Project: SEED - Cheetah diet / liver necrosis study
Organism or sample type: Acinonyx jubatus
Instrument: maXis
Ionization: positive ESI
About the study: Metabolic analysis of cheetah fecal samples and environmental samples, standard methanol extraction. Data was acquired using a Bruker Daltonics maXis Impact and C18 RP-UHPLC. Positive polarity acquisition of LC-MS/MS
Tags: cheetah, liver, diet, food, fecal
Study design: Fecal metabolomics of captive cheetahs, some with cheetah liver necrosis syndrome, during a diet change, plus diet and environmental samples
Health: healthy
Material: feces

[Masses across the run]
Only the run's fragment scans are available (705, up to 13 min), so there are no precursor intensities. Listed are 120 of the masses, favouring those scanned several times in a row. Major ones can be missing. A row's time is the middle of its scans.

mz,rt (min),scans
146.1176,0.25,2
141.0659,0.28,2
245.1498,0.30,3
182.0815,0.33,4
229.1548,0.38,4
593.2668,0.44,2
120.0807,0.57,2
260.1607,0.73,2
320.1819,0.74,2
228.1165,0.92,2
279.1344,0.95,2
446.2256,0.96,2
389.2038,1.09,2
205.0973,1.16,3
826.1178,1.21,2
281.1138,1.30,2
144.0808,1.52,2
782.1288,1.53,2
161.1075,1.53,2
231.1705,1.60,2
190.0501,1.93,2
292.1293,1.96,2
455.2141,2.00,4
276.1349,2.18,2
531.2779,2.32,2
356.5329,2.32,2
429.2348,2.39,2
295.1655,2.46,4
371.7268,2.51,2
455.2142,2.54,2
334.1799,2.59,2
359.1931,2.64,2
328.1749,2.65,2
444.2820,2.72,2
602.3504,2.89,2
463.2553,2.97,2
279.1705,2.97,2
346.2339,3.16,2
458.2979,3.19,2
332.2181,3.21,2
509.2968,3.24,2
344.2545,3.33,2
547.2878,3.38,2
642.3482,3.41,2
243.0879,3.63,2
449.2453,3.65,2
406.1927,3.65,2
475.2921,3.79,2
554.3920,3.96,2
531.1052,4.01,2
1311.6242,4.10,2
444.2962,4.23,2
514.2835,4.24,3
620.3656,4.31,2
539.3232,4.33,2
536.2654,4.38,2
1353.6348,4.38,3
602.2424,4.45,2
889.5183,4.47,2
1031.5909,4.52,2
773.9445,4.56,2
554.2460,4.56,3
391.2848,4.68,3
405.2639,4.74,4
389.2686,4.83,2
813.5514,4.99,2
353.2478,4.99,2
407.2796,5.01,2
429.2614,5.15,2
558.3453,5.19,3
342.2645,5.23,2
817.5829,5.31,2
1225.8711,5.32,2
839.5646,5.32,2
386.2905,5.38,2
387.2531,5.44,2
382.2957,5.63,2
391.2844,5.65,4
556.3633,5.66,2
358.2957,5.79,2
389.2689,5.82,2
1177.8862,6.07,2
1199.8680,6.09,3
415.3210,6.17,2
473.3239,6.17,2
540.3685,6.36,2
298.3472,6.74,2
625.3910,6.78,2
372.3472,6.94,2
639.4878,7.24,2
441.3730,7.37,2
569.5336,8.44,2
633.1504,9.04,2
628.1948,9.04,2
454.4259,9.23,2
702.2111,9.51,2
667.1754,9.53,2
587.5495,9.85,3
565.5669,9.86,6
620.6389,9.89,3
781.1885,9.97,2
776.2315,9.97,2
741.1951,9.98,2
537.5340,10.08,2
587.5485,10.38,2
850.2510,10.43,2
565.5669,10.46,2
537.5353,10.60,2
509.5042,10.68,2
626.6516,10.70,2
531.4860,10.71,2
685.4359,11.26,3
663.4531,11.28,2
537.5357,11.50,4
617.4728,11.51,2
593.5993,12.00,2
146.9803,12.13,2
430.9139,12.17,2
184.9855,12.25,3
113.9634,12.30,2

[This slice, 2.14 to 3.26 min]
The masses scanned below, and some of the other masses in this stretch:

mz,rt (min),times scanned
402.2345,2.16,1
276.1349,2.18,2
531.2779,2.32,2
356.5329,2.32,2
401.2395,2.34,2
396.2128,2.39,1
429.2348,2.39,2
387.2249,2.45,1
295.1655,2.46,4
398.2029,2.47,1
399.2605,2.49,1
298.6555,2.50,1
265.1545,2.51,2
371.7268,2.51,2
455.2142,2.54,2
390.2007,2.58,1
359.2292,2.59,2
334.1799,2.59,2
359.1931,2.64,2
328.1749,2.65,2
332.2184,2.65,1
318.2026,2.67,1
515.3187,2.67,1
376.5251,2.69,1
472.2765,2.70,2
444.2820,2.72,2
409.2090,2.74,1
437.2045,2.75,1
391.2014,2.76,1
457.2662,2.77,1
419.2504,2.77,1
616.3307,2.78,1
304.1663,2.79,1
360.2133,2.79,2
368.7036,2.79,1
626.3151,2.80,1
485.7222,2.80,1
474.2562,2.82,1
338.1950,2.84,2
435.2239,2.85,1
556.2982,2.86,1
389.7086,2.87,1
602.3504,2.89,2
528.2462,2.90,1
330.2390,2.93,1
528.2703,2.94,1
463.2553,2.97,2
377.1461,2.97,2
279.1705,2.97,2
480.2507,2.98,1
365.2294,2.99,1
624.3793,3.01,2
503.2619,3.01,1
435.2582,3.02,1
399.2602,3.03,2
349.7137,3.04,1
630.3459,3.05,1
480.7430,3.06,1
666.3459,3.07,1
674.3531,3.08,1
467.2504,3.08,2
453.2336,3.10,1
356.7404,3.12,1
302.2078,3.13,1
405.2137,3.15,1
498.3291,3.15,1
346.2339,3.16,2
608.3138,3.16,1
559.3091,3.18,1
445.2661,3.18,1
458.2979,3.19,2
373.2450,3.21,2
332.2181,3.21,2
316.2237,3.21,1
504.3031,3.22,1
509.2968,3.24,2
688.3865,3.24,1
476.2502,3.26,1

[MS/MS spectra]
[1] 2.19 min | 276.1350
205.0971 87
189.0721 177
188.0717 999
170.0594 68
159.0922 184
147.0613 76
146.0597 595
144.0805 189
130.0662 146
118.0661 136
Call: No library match. Formula: undetermined. Low-mass fragments fit 159.0922 C10H11N2+, 146.0597 C9H8NO+, 144.0805 C10H10N+.

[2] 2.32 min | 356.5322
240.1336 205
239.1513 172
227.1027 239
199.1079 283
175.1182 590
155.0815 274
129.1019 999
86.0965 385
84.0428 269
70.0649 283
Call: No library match. Formula: undetermined. Low-mass fragments fit 155.0815 C7H11N2O2+, 129.1019 C6H13N2O+, 86.0965 C5H12N+, 70.0649 C4H8N+.

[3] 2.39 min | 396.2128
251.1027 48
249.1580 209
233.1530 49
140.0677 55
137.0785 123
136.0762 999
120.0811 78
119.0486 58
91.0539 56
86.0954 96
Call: Tentatively Tyr-Leu-Thr, CC(C)CC(NC(=O)C(N)Cc1ccc(O)cc1)C(=O)NC(C(=O)O)C(C)O or a related isomer (C19H29N3O6, [M+H]+). (p = 0.52).
Peaks: 91.0539 C7H7+; 119.0486 C8H7O+; 120.0811 C8H10N+; 136.0762 C8H10NO+; 233.1530 C15H21O2+; 251.1027 C12H15N2O4+

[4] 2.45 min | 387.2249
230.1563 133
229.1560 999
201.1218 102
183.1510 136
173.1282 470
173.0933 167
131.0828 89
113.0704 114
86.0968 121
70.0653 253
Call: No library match. Formula: undetermined. Low-mass fragments fit 173.1282 C8H17N2O2+, 113.0704 C5H9N2O+, 86.0968 C5H12N+, 70.0653 C4H8N+.

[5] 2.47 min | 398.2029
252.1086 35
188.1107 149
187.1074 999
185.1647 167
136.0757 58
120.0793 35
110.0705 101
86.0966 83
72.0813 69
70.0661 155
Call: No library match. Formula: undetermined. Low-mass fragments fit 136.0757 C8H10NO+, 86.0966 C5H12N+, 72.0813 C4H10N+.

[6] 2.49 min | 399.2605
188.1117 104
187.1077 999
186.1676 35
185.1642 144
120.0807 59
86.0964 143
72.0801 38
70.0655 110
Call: Ion C19H35N4O5+, likely [M+H]+ of C19H34N4O5; structure open. (p = 0.82).
Peaks: 70.0655 C4H8N+; 86.0964 C5H12N+; 120.0807 C8H10N+; 185.1642 C10H21N2O+; 187.1077 C8H15N2O3+
Candidates for C19H34N4O5 [M+H]+, with the chance of each: CCC(C)C(NC(=O)C(N)C(C)C)C(=O)N1CCCC1C(=O)NC(C)C(=O)O (in silico) (7%); CC(C)CC(N)C(=O)NC(C(=O)N1CCCC1C(=O)NC(C)C(=O)O)C(C)C (in silico) (5%); CCC(C)C(N)C(=O)NC(C(=O)N1CCCC1C(=O)NC(C)C(=O)O)C(C)C (in silico) (3%); CC(C)CC(NC(=O)C(N)C(C)C)C(=O)N1CCCC1C(=O)NC(C)C(=O)O (in silico) (3%); none of these (82%)

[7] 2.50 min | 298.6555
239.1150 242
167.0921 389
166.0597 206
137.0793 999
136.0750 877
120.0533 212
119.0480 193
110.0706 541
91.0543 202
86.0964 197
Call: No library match. Formula: undetermined. Low-mass fragments fit 91.0543 C7H7+, 86.0964 C5H12N+.

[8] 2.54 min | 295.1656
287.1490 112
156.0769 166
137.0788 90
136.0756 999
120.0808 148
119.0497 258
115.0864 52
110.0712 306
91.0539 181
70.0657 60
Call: [M+H]+ of C15H22N2O4; probably H-Tyr-Leu-OH, CC(C)CC(NC(=O)C(N)Cc1ccc(O)cc1)C(=O)O or a near isomer. (p = 0.75). Likely class: Carboxylic acids and derivatives.
Peaks: 70.0657 C4H8N+; 91.0539 C7H7+; 115.0864 C5H11N2O+; 119.0497 C8H7O+; 120.0808 C8H10N+; 136.0756 C8H10NO+

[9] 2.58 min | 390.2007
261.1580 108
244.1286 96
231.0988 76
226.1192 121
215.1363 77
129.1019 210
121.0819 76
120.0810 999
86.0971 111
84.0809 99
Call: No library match. Formula: undetermined. Mass differences fit C5H7NO3 to 261.1580. Low-mass fragments fit 129.1019 C6H13N2O+, 120.0810 C8H10N+, 84.0809 C5H10N+.

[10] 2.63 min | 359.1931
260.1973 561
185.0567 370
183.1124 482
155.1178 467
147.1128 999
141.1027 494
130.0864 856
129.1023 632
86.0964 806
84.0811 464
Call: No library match. Tentative formulas, best first: C15H27N4O6+, score 0.10. Low-mass fragments fit 155.1178 C8H15N2O+, 147.1128 C6H15N2O2+, 141.1027 C7H13N2O+, 130.0864 C6H12NO2+, 129.1023 C6H13N2O+, 86.0964 C5H12N+, 84.0811 C5H10N+.

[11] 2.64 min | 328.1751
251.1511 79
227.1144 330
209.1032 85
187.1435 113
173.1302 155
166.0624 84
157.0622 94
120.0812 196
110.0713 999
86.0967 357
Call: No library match. Formula: undetermined. Low-mass fragments fit 120.0812 C8H10N+, 110.0713 C5H8N3+, 86.0967 C5H12N+.

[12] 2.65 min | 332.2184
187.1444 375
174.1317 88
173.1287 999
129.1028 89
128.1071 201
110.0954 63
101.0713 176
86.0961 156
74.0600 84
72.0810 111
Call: Ion C15H30N3O5+, likely [M+H]+ of C15H29N3O5; structure open. (p = 1.00). Likely class: Carboxylic acids and derivatives.
Peaks: 72.0810 C4H10N+; 74.0600 C3H8NO+; 86.0961 C5H12N+; 101.0713 C4H9N2O+; 128.1071 C7H14NO+; 129.1028 C6H13N2O+; 173.1287 C8H17N2O2+; 187.1444 C9H19N2O2+
Candidates for C15H29N3O5 [M+H]+, with the chance of each: Thr-Val-Ile, CCC(C)C(NC(=O)C(NC(=O)C(N)C(C)O)C(C)C)C(=O)O (19%); Thr-Val-Leu, CC(C)CC(NC(=O)C(NC(=O)C(N)C(C)O)C(C)C)C(=O)O (17%); none of these (64%)

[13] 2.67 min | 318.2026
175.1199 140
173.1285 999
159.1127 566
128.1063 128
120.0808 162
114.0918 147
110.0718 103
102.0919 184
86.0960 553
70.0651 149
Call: Ion C14H28N3O5+, likely [M+H]+ of C14H27N3O5; structure open. (p = 0.92). Likely class: Carboxylic acids and derivatives.
Peaks: 70.0651 C4H8N+; 86.0960 C5H12N+; 102.0919 C5H12NO+; 110.0718 C5H8N3+; 114.0918 C6H12NO+; 120.0808 C8H10N+; 128.1063 C7H14NO+; 159.1127 C7H15N2O2+; 173.1285 C8H17N2O2+
Candidates for C14H27N3O5 [M+H]+, with the chance of each: Ser-Val-Ile, CCC(C)C(NC(=O)C(NC(=O)C(N)CO)C(C)C)C(=O)O (20%); Ser-Val-Leu, CC(C)CC(NC(=O)C(NC(=O)C(N)CO)C(C)C)C(=O)O (15%); Ser-Leu-Val, CC(C)CC(NC(=O)C(N)CO)C(=O)NC(C(=O)O)C(C)C (7%); none of these (58%)

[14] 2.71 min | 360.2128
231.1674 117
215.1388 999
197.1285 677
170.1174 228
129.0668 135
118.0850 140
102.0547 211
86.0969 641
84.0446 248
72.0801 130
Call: Tentatively Glu-Ile-Val, CCC(C)C(NC(=O)C(N)CCC(=O)O)C(=O)NC(C(=O)O)C(C)C or a related isomer (C16H29N3O6, [M+H]+). (p = 0.51).
Peaks: 72.0801 C4H10N+; 84.0446 C4H6NO+; 86.0969 C5H12N+; 102.0547 C4H8NO2+; 129.0668 C5H9N2O2+; 170.1174 C9H16NO2+; 197.1285 C10H17N2O2+; 215.1388 C10H19N2O3+
Candidates for C16H29N3O6 [M+H]+, with the chance of each: Glu-Ile-Val, CCC(C)C(NC(=O)C(N)CCC(=O)O)C(=O)NC(C(=O)O)C(C)C (34%); Glu-Leu-Val, CC(C)CC(NC(=O)C(N)CCC(=O)O)C(=O)NC(C(=O)O)C(C)C (9%); none of these (57%)

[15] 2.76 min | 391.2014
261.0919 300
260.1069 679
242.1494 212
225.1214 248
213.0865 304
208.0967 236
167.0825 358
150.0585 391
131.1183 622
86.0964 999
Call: Tentatively Leu-Gln-Met, CSCCC(NC(=O)C(CCC(N)=O)NC(=O)C(N)CC(C)C)C(=O)O or a related isomer (C16H30N4O5S, [M+H]+). (p = 0.52). Likely class: Polypeptides.
Peaks: 86.0964 C5H12N+; 131.1183 C6H15N2O+; 150.0585 C5H12NO2S+; 167.0825 C8H11N2O2+; 208.0967 C11H14NO3+; 213.0865 C9H13N2O4+; 242.1494 C11H20N3O3+; 260.1069 C10H18N3O3S+
Candidates for C16H30N4O5S [M+H]+, with the chance of each: Leu-Gln-Met, CSCCC(NC(=O)C(CCC(N)=O)NC(=O)C(N)CC(C)C)C(=O)O (18%); Ile-Gln-Met, CCC(C)C(N)C(=O)NC(CCC(N)=O)C(=O)NC(CCSC)C(=O)O (5%); none of these (77%)

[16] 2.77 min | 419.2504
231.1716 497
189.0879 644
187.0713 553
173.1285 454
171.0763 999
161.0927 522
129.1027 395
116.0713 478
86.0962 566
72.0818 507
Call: Tentatively CC(C)CC(NC(=O)C(NC(=O)C(NC(=O)C(N)CO)C(C)O)C(C)C)C(=O)O or a related isomer (C18H34N4O7, [M+H]+). (p = 0.51).
Peaks: 86.0962 C5H12N+; 116.0713 C5H10NO2+; 129.1027 C6H13N2O+; 161.0927 C6H13N2O3+; 171.0763 C7H11N2O3+; 173.1285 C8H17N2O2+; 187.0713 C7H11N2O4+; 189.0879 C7H13N2O4+
Candidates for C18H34N4O7 [M+H]+, with the chance of each: CC(C)CC(NC(=O)C(NC(=O)C(NC(=O)C(N)CO)C(C)O)C(C)C)C(=O)O (22%); CCC(C)C(NC(=O)C(NC(=O)C(NC(=O)C(N)CO)C(C)O)C(C)C)C(=O)O (in silico) (4%); none of these (74%)

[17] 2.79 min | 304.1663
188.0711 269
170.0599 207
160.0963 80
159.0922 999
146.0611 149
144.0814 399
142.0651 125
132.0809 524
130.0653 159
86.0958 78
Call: [M+H]+ of C16H21N3O3; probably tryptophylvaline, CC(C)C(NC(=O)C(N)Cc1c[nH]c2ccccc12)C(=O)O or a near isomer. (p = 0.71). Likely class: Carboxylic acids and derivatives.
Peaks: 86.0958 C5H12N+; 130.0653 C9H8N+; 132.0809 C9H10N+; 142.0651 C10H8N+; 144.0814 C10H10N+; 159.0922 C10H11N2+; 170.0599 C11H8NO+; 188.0711 C11H10NO2+

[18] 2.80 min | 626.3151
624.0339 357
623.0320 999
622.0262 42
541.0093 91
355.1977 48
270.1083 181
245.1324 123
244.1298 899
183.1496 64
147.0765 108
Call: Best ion formula, uncertain: C27H44N7O10+. Some main peaks are unassigned, so the spectrum may be mixed.

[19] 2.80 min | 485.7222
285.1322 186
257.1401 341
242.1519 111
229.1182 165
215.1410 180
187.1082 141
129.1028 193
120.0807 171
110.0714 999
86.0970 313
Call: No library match. Formula: undetermined. Low-mass fragments fit 129.1028 C6H13N2O+, 120.0807 C8H10N+, 110.0714 C5H8N3+, 86.0970 C5H12N+.

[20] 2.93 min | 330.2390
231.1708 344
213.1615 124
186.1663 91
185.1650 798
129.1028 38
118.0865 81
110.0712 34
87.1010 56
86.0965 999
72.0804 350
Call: Ion C16H32N3O4+, likely [M+H]+ of C16H31N3O4; structure open. (p = 0.99).
Peaks: 72.0804 C4H10N+; 86.0965 C5H12N+; 118.0865 C5H12NO2+; 185.1650 C10H21N2O+; 231.1708 C11H23N2O3+
Candidates for C16H31N3O4 [M+H]+, with the chance of each: Leu-Val-Val, CC(C)CC(N)C(=O)NC(C(=O)NC(C(=O)O)C(C)C)C(C)C (11%); Ile-Val-Val, CCC(C)C(N)C(=O)NC(C(=O)NC(C(=O)O)C(C)C)C(C)C (5%); Val-Ile-Val, CCC(C)C(NC(=O)C(N)C(C)C)C(=O)NC(C(=O)O)C(C)C (5%); Val-Leu-Val, CC(C)CC(NC(=O)C(N)C(C)C)C(=O)NC(C(=O)O)C(C)C (3%); none of these (76%)

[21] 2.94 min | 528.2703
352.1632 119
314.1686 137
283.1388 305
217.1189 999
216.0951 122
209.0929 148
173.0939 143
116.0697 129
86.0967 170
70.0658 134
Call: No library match. Formula: undetermined. Low-mass fragments fit 86.0967 C5H12N+.

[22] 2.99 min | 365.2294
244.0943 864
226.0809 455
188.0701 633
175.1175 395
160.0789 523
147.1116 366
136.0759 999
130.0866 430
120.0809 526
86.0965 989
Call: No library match. Formula: undetermined. Low-mass fragments fit 136.0759 C8H10NO+, 130.0866 C6H12NO2+, 120.0809 C8H10N+, 86.0965 C5H12N+.

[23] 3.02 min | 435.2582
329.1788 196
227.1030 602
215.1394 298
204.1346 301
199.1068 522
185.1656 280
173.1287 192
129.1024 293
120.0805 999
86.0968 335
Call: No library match. Formula: undetermined. Low-mass fragments fit 173.1287 C8H17N2O2+, 129.1024 C6H13N2O+, 120.0805 C8H10N+, 86.0968 C5H12N+.

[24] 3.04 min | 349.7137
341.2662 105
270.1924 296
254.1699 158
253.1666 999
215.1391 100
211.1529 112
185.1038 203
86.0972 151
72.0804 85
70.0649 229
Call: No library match. Formula: undetermined. Low-mass fragments fit 72.0804 C4H10N+, 70.0649 C4H8N+.

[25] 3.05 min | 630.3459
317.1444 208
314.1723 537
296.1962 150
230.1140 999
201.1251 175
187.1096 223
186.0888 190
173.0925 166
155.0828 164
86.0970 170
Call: Ion C27H48N7O10+, likely [M+H]+ of C27H47N7O10; structure open. A better scan would help confirm this. (p = 0.89).
Peaks: 86.0970 C5H12N+; 173.0925 C7H13N2O3+; 187.1096 C11H13N3+•; 201.1251 C12H15N3+•; 296.1962 C15H26N3O3+; 314.1723 C15H20N7O+; 317.1444 C11H25O10+

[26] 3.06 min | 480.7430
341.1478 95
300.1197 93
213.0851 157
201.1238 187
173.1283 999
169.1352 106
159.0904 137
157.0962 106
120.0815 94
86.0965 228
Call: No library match. Formula: undetermined. Low-mass fragments fit 173.1283 C8H17N2O2+, 86.0965 C5H12N+.

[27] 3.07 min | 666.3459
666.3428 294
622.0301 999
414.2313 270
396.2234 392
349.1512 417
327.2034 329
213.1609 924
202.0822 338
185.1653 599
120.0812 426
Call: Ion C30H48N7O10+, likely [M+H]+ of C30H47N7O10; structure open. (p = 0.95). Likely class: Polypeptides.
Peaks: 120.0812 C8H10N+; 185.1653 C10H21N2O+; 202.0822 C7H12N3O4+; 327.2034 C15H27N4O4+; 349.1512 C16H21N4O5+; 414.2313 C13H32N7O8+; 666.3428 C30H48N7O10+ (precursor)
Candidates for C30H47N7O10 [M+H]+, with the chance of each: CC(C)CC(NC(=O)C(N)C(C)C)C(=O)NC(CC(N)=O)C(=O)NC(CO)C(=O)NC(Cc1ccccc1)C(=O)NC(CO)C(=O)O (in silico) (13%); none of these (87%)

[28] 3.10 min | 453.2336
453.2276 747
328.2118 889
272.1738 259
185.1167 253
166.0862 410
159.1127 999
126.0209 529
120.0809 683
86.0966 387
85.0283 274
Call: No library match. Formula: undetermined. Low-mass fragments fit 159.1127 C7H15N2O2+, 120.0809 C8H10N+, 86.0966 C5H12N+, 85.0283 C4H5O2+.

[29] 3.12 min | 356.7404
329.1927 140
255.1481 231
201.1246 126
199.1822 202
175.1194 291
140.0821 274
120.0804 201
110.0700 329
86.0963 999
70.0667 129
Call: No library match. Formula: undetermined. Low-mass fragments fit 140.0821 C6H10N3O+, 120.0804 C8H10N+, 86.0963 C5H12N+.

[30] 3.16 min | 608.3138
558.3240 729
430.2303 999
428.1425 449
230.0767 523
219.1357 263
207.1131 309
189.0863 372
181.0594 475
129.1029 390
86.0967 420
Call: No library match. Formula: undetermined. Low-mass fragments fit 86.0967 C5H12N+.

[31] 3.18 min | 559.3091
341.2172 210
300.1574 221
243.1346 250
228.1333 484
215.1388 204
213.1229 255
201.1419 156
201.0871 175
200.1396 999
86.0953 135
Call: Ion C24H43N6O9+, likely [M+H]+ of C24H42N6O9; structure open. (p = 0.88).
Peaks: 200.1396 C9H18N3O2+; 201.0871 C8H13N2O4+; 213.1229 C10H17N2O3+; 215.1388 C10H19N2O3+; 228.1333 C8H16N6O2+•; 341.2172 C15H33O8+

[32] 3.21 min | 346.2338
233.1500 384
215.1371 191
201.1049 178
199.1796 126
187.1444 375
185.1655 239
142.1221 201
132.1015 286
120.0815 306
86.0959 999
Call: Tentatively Thr-Leu-Ile, CCC(C)C(NC(=O)C(CC(C)C)NC(=O)C(N)C(C)O)C(=O)O or a related isomer (C16H31N3O5, [M+H]+). (p = 0.52). Likely class: Polypeptides.
Peaks: 86.0959 C5H12N+; 120.0815 C8H10N+; 132.1015 C6H14NO2+; 142.1221 C8H16NO+; 185.1655 C10H21N2O+; 187.1444 C9H19N2O2+; 199.1796 C11H23N2O+; 233.1500 C10H21N2O4+

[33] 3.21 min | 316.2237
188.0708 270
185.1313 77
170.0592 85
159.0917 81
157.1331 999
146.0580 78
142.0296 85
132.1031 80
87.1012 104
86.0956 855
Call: Ion C15H30N3O4+, likely [M+H]+ of C15H29N3O4; structure open. A better scan would help confirm this. (p = 0.88).
Peaks: 86.0956 C5H12N+; 157.1331 C8H17N2O+; 159.0917 C10H11N2+; 170.0592 C11H8NO+
Candidates for C15H29N3O4 [M+H]+, with the chance of each: Ala-Leu-Leu, CC(C)CC(NC(=O)C(CC(C)C)NC(=O)C(C)N)C(=O)O (10%); Ala-Leu-Ile, CCC(C)C(NC(=O)C(CC(C)C)NC(=O)C(C)N)C(=O)O (4%); Ala-Ile-Ile, CCC(C)C(NC(=O)C(NC(=O)C(C)N)C(C)CC)C(=O)O (3%); Ala-Ile-Leu, CCC(C)C(NC(=O)C(C)N)C(=O)NC(CC(C)C)C(=O)O (3%); none of these (80%)

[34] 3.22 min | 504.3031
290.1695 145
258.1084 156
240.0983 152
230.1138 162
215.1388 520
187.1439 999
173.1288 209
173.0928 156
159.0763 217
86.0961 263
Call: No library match. Formula: undetermined. Low-mass fragments fit 173.1288 C8H17N2O2+, 159.0763 C6H11N2O3+, 86.0961 C5H12N+.

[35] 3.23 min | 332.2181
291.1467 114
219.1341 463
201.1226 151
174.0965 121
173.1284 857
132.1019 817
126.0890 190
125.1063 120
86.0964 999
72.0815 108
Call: Ion C15H30N3O5+, likely [M+H]+ of C15H29N3O5; structure open. (p = 0.96).
Peaks: 72.0815 C4H10N+; 86.0964 C5H12N+; 132.1019 C6H14NO2+; 173.1284 C8H17N2O2+; 201.1226 C9H17N2O3+; 219.1341 C9H19N2O4+
Candidates for C15H29N3O5 [M+H]+, with the chance of each: Ile-Ser-Ile, CCC(C)C(N)C(=O)NC(CO)C(=O)NC(C(=O)O)C(C)CC (11%); Leu-Ser-Leu, CC(C)CC(N)C(=O)NC(CO)C(=O)NC(CC(C)C)C(=O)O (6%); Ile-Ser-Leu, CCC(C)C(N)C(=O)NC(CO)C(=O)NC(CC(C)C)C(=O)O (4%); Leu-Ser-Ile, CCC(C)C(NC(=O)C(CO)NC(=O)C(N)CC(C)C)C(=O)O (4%); none of these (75%)

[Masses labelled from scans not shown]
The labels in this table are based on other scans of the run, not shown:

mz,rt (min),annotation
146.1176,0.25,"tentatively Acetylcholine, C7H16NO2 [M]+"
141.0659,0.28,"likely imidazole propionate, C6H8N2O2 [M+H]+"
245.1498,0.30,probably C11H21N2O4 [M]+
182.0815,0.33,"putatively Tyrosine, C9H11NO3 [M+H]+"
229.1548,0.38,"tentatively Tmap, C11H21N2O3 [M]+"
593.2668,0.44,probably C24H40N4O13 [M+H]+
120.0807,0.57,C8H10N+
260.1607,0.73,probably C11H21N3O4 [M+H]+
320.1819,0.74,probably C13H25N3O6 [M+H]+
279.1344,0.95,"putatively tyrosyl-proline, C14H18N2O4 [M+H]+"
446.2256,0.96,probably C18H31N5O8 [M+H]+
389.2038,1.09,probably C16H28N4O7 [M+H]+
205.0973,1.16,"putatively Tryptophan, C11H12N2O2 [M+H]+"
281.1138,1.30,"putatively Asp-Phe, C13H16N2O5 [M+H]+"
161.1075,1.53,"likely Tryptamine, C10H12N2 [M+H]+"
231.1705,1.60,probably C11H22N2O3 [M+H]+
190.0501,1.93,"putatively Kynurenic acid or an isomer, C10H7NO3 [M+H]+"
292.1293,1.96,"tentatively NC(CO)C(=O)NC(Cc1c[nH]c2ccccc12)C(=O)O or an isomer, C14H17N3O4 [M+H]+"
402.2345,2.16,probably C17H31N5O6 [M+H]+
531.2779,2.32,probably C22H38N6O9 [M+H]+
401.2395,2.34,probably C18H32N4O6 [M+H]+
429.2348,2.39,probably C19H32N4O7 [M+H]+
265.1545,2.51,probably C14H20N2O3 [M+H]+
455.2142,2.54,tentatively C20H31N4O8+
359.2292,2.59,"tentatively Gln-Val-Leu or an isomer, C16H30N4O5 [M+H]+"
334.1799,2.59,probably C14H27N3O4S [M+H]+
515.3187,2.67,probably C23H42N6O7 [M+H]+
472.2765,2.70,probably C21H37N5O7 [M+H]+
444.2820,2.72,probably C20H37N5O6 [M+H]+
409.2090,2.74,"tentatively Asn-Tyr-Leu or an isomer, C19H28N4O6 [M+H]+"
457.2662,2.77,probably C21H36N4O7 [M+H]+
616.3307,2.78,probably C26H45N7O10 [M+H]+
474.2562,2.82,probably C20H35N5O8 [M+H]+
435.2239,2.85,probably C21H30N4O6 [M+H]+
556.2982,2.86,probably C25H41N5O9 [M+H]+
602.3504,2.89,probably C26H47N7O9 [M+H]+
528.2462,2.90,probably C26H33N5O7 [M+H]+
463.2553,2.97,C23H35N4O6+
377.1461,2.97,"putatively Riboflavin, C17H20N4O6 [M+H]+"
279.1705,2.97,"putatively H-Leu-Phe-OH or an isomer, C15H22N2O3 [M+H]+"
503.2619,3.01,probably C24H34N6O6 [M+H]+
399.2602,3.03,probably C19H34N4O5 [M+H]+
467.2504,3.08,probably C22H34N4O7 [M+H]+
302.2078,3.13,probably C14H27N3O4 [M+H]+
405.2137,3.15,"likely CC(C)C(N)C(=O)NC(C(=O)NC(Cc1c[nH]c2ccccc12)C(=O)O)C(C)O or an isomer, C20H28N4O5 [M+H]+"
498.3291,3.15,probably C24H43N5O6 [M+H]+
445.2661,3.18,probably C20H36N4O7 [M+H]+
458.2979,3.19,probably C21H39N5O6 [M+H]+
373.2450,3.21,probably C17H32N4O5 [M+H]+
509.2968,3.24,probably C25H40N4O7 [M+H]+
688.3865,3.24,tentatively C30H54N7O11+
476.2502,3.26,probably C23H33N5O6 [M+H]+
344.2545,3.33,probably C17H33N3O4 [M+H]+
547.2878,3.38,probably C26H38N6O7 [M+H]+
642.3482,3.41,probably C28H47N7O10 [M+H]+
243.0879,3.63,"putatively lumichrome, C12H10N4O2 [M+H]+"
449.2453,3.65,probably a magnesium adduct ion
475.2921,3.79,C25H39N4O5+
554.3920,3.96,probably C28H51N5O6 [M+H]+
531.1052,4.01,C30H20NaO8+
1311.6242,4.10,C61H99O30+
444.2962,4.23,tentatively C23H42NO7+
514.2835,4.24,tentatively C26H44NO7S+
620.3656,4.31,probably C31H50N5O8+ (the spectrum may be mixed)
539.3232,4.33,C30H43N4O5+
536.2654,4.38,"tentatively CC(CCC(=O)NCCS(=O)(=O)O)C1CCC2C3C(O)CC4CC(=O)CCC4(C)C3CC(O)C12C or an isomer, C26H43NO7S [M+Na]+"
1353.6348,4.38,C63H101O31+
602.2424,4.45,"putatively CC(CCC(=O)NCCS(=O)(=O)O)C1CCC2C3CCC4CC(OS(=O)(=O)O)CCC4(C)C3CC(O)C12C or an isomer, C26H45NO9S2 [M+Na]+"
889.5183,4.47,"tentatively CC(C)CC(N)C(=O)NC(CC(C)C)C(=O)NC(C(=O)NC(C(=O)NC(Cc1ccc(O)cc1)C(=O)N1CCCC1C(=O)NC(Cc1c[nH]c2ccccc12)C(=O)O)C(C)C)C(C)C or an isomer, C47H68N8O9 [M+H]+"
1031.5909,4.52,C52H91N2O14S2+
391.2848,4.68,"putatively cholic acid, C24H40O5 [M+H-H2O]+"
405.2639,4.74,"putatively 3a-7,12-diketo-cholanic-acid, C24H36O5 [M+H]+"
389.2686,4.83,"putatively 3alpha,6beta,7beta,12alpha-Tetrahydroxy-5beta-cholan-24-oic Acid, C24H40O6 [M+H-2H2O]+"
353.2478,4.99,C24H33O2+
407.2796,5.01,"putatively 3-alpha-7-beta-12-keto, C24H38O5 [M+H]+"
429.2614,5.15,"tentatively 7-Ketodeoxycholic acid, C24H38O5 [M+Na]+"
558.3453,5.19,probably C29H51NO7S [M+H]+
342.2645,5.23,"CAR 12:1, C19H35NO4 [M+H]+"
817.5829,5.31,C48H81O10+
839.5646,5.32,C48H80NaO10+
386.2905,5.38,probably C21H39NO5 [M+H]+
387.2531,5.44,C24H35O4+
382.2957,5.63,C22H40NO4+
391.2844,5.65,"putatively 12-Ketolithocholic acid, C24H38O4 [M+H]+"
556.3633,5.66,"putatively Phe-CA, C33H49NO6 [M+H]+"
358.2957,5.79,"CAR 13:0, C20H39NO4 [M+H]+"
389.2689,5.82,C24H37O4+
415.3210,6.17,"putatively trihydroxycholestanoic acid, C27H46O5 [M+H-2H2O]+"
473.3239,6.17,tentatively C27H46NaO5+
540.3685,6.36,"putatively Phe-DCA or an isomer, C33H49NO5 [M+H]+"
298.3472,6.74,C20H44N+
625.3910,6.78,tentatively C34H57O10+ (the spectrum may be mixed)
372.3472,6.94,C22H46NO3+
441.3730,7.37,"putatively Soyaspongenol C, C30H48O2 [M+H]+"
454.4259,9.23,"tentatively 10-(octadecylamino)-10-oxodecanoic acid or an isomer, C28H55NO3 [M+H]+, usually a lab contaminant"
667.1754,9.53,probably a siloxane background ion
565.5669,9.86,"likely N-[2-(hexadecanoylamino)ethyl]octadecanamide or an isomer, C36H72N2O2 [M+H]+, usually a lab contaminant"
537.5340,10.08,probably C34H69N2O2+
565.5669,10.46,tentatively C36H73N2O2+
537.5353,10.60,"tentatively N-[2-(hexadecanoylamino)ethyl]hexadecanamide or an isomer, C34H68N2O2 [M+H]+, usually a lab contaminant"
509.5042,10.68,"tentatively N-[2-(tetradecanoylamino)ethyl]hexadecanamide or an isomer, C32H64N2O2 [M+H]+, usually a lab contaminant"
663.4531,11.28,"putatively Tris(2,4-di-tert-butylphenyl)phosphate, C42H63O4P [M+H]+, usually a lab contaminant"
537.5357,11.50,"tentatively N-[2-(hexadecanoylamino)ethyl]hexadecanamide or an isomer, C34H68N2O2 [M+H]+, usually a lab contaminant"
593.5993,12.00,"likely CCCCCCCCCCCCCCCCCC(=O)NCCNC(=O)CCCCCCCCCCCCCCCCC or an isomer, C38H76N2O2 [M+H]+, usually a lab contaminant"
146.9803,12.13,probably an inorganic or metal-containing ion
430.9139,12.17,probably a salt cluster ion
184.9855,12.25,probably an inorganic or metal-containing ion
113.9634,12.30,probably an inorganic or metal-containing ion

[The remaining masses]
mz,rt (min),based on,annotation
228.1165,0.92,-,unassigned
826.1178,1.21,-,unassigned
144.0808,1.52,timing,probably [M+H-NH3]+ of the molecule that gives 161.1075 (likely Tryptamine)
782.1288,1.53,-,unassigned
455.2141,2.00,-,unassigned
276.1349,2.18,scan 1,unassigned
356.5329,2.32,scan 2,unassigned
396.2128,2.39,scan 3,"tentatively Tyr-Leu-Thr or an isomer, C19H29N3O6 [M+H]+"
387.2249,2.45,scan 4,unassigned
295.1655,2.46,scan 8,"likely H-Tyr-Leu-OH or an isomer, C15H22N2O4 [M+H]+"
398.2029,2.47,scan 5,unassigned
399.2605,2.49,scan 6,probably C19H34N4O5 [M+H]+
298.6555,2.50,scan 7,unassigned
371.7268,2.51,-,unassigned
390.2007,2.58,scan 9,unassigned
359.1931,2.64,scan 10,unassigned
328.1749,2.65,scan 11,unassigned
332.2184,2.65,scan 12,probably C15H29N3O5 [M+H]+
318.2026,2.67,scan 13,probably C14H27N3O5 [M+H]+
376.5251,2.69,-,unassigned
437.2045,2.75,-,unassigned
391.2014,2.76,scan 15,"tentatively Leu-Gln-Met or an isomer, C16H30N4O5S [M+H]+"
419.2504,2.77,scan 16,"tentatively CC(C)CC(NC(=O)C(NC(=O)C(NC(=O)C(N)CO)C(C)O)C(C)C)C(=O)O or an isomer, C18H34N4O7 [M+H]+"
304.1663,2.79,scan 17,"likely tryptophylvaline or an isomer, C16H21N3O3 [M+H]+"
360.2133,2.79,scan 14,"tentatively Glu-Ile-Val or an isomer, C16H29N3O6 [M+H]+"
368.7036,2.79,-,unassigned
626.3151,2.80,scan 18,tentatively C27H44N7O10+ (the spectrum may be mixed)
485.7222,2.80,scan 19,unassigned
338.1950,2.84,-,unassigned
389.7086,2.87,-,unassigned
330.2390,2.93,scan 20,probably C16H31N3O4 [M+H]+
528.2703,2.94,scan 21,unassigned
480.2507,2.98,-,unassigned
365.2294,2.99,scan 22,unassigned
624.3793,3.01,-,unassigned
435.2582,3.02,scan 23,unassigned
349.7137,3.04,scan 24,unassigned
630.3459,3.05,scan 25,probably C27H47N7O10 [M+H]+
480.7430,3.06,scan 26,unassigned
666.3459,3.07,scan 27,probably C30H47N7O10 [M+H]+
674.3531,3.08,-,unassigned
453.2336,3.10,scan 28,unassigned
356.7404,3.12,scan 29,unassigned
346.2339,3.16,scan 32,"tentatively Thr-Leu-Ile or an isomer, C16H31N3O5 [M+H]+"
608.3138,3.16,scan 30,unassigned
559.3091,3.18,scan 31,probably C24H42N6O9 [M+H]+
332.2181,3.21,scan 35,probably C15H29N3O5 [M+H]+
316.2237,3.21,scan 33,probably C15H29N3O4 [M+H]+
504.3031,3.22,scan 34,unassigned
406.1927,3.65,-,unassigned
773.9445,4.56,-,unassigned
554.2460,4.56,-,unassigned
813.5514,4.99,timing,probably [2M+H]+ of the molecule that gives 407.2796 (putatively 3-alpha-7-beta-12-keto)
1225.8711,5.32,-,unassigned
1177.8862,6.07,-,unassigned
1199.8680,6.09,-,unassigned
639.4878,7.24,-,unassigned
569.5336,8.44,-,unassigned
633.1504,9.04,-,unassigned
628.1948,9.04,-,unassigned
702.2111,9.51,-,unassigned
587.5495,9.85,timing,"probably [M+Na]+ of the molecule that gives 565.5669 (likely N-[2-(hexadecanoylamino)ethyl]octadecanamide or an isomer), usually a lab contaminant"
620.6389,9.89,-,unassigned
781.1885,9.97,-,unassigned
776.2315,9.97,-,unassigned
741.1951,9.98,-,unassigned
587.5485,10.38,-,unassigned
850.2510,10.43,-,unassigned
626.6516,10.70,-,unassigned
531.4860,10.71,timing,"probably [M+Na]+ of the molecule that gives 509.5042 (C32H64N2O2), usually a lab contaminant"
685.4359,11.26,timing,"probably [M+Na]+ of the molecule that gives 663.4531 (putatively Tris(2,4-di-tert-butylphenyl)phosphate), usually a lab contaminant"
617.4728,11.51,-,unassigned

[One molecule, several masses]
- At 1.53 min, 2 masses probably come from one molecule, likely Tryptamine (C10H12N2): 161.1075 [M+H]+ and 144.0808 [M+H-NH3]+.
- At 5.01 min, 2 masses probably come from one molecule, putatively 3-alpha-7-beta-12-keto (C24H38O5): 407.2796 [M+H]+ and 813.5514 [2M+H]+.
- At 9.86 min, 2 masses probably come from one molecule, likely N-[2-(hexadecanoylamino)ethyl]octadecanamide or an isomer (C36H72N2O2), usually a lab contaminant: 565.5669 [M+H]+ and 587.5495 [M+Na]+.
- At 10.68 min, 2 masses probably come from one molecule, tentatively N-[2-(tetradecanoylamino)ethyl]hexadecanamide or an isomer (C32H64N2O2), usually a lab contaminant: 509.5042 [M+H]+ and 531.4860 [M+Na]+.
- At 11.28 min, 2 masses probably come from one molecule, putatively Tris(2,4-di-tert-butylphenyl)phosphate (C42H63O4P), usually a lab contaminant: 663.4531 [M+H]+ and 685.4359 [M+Na]+.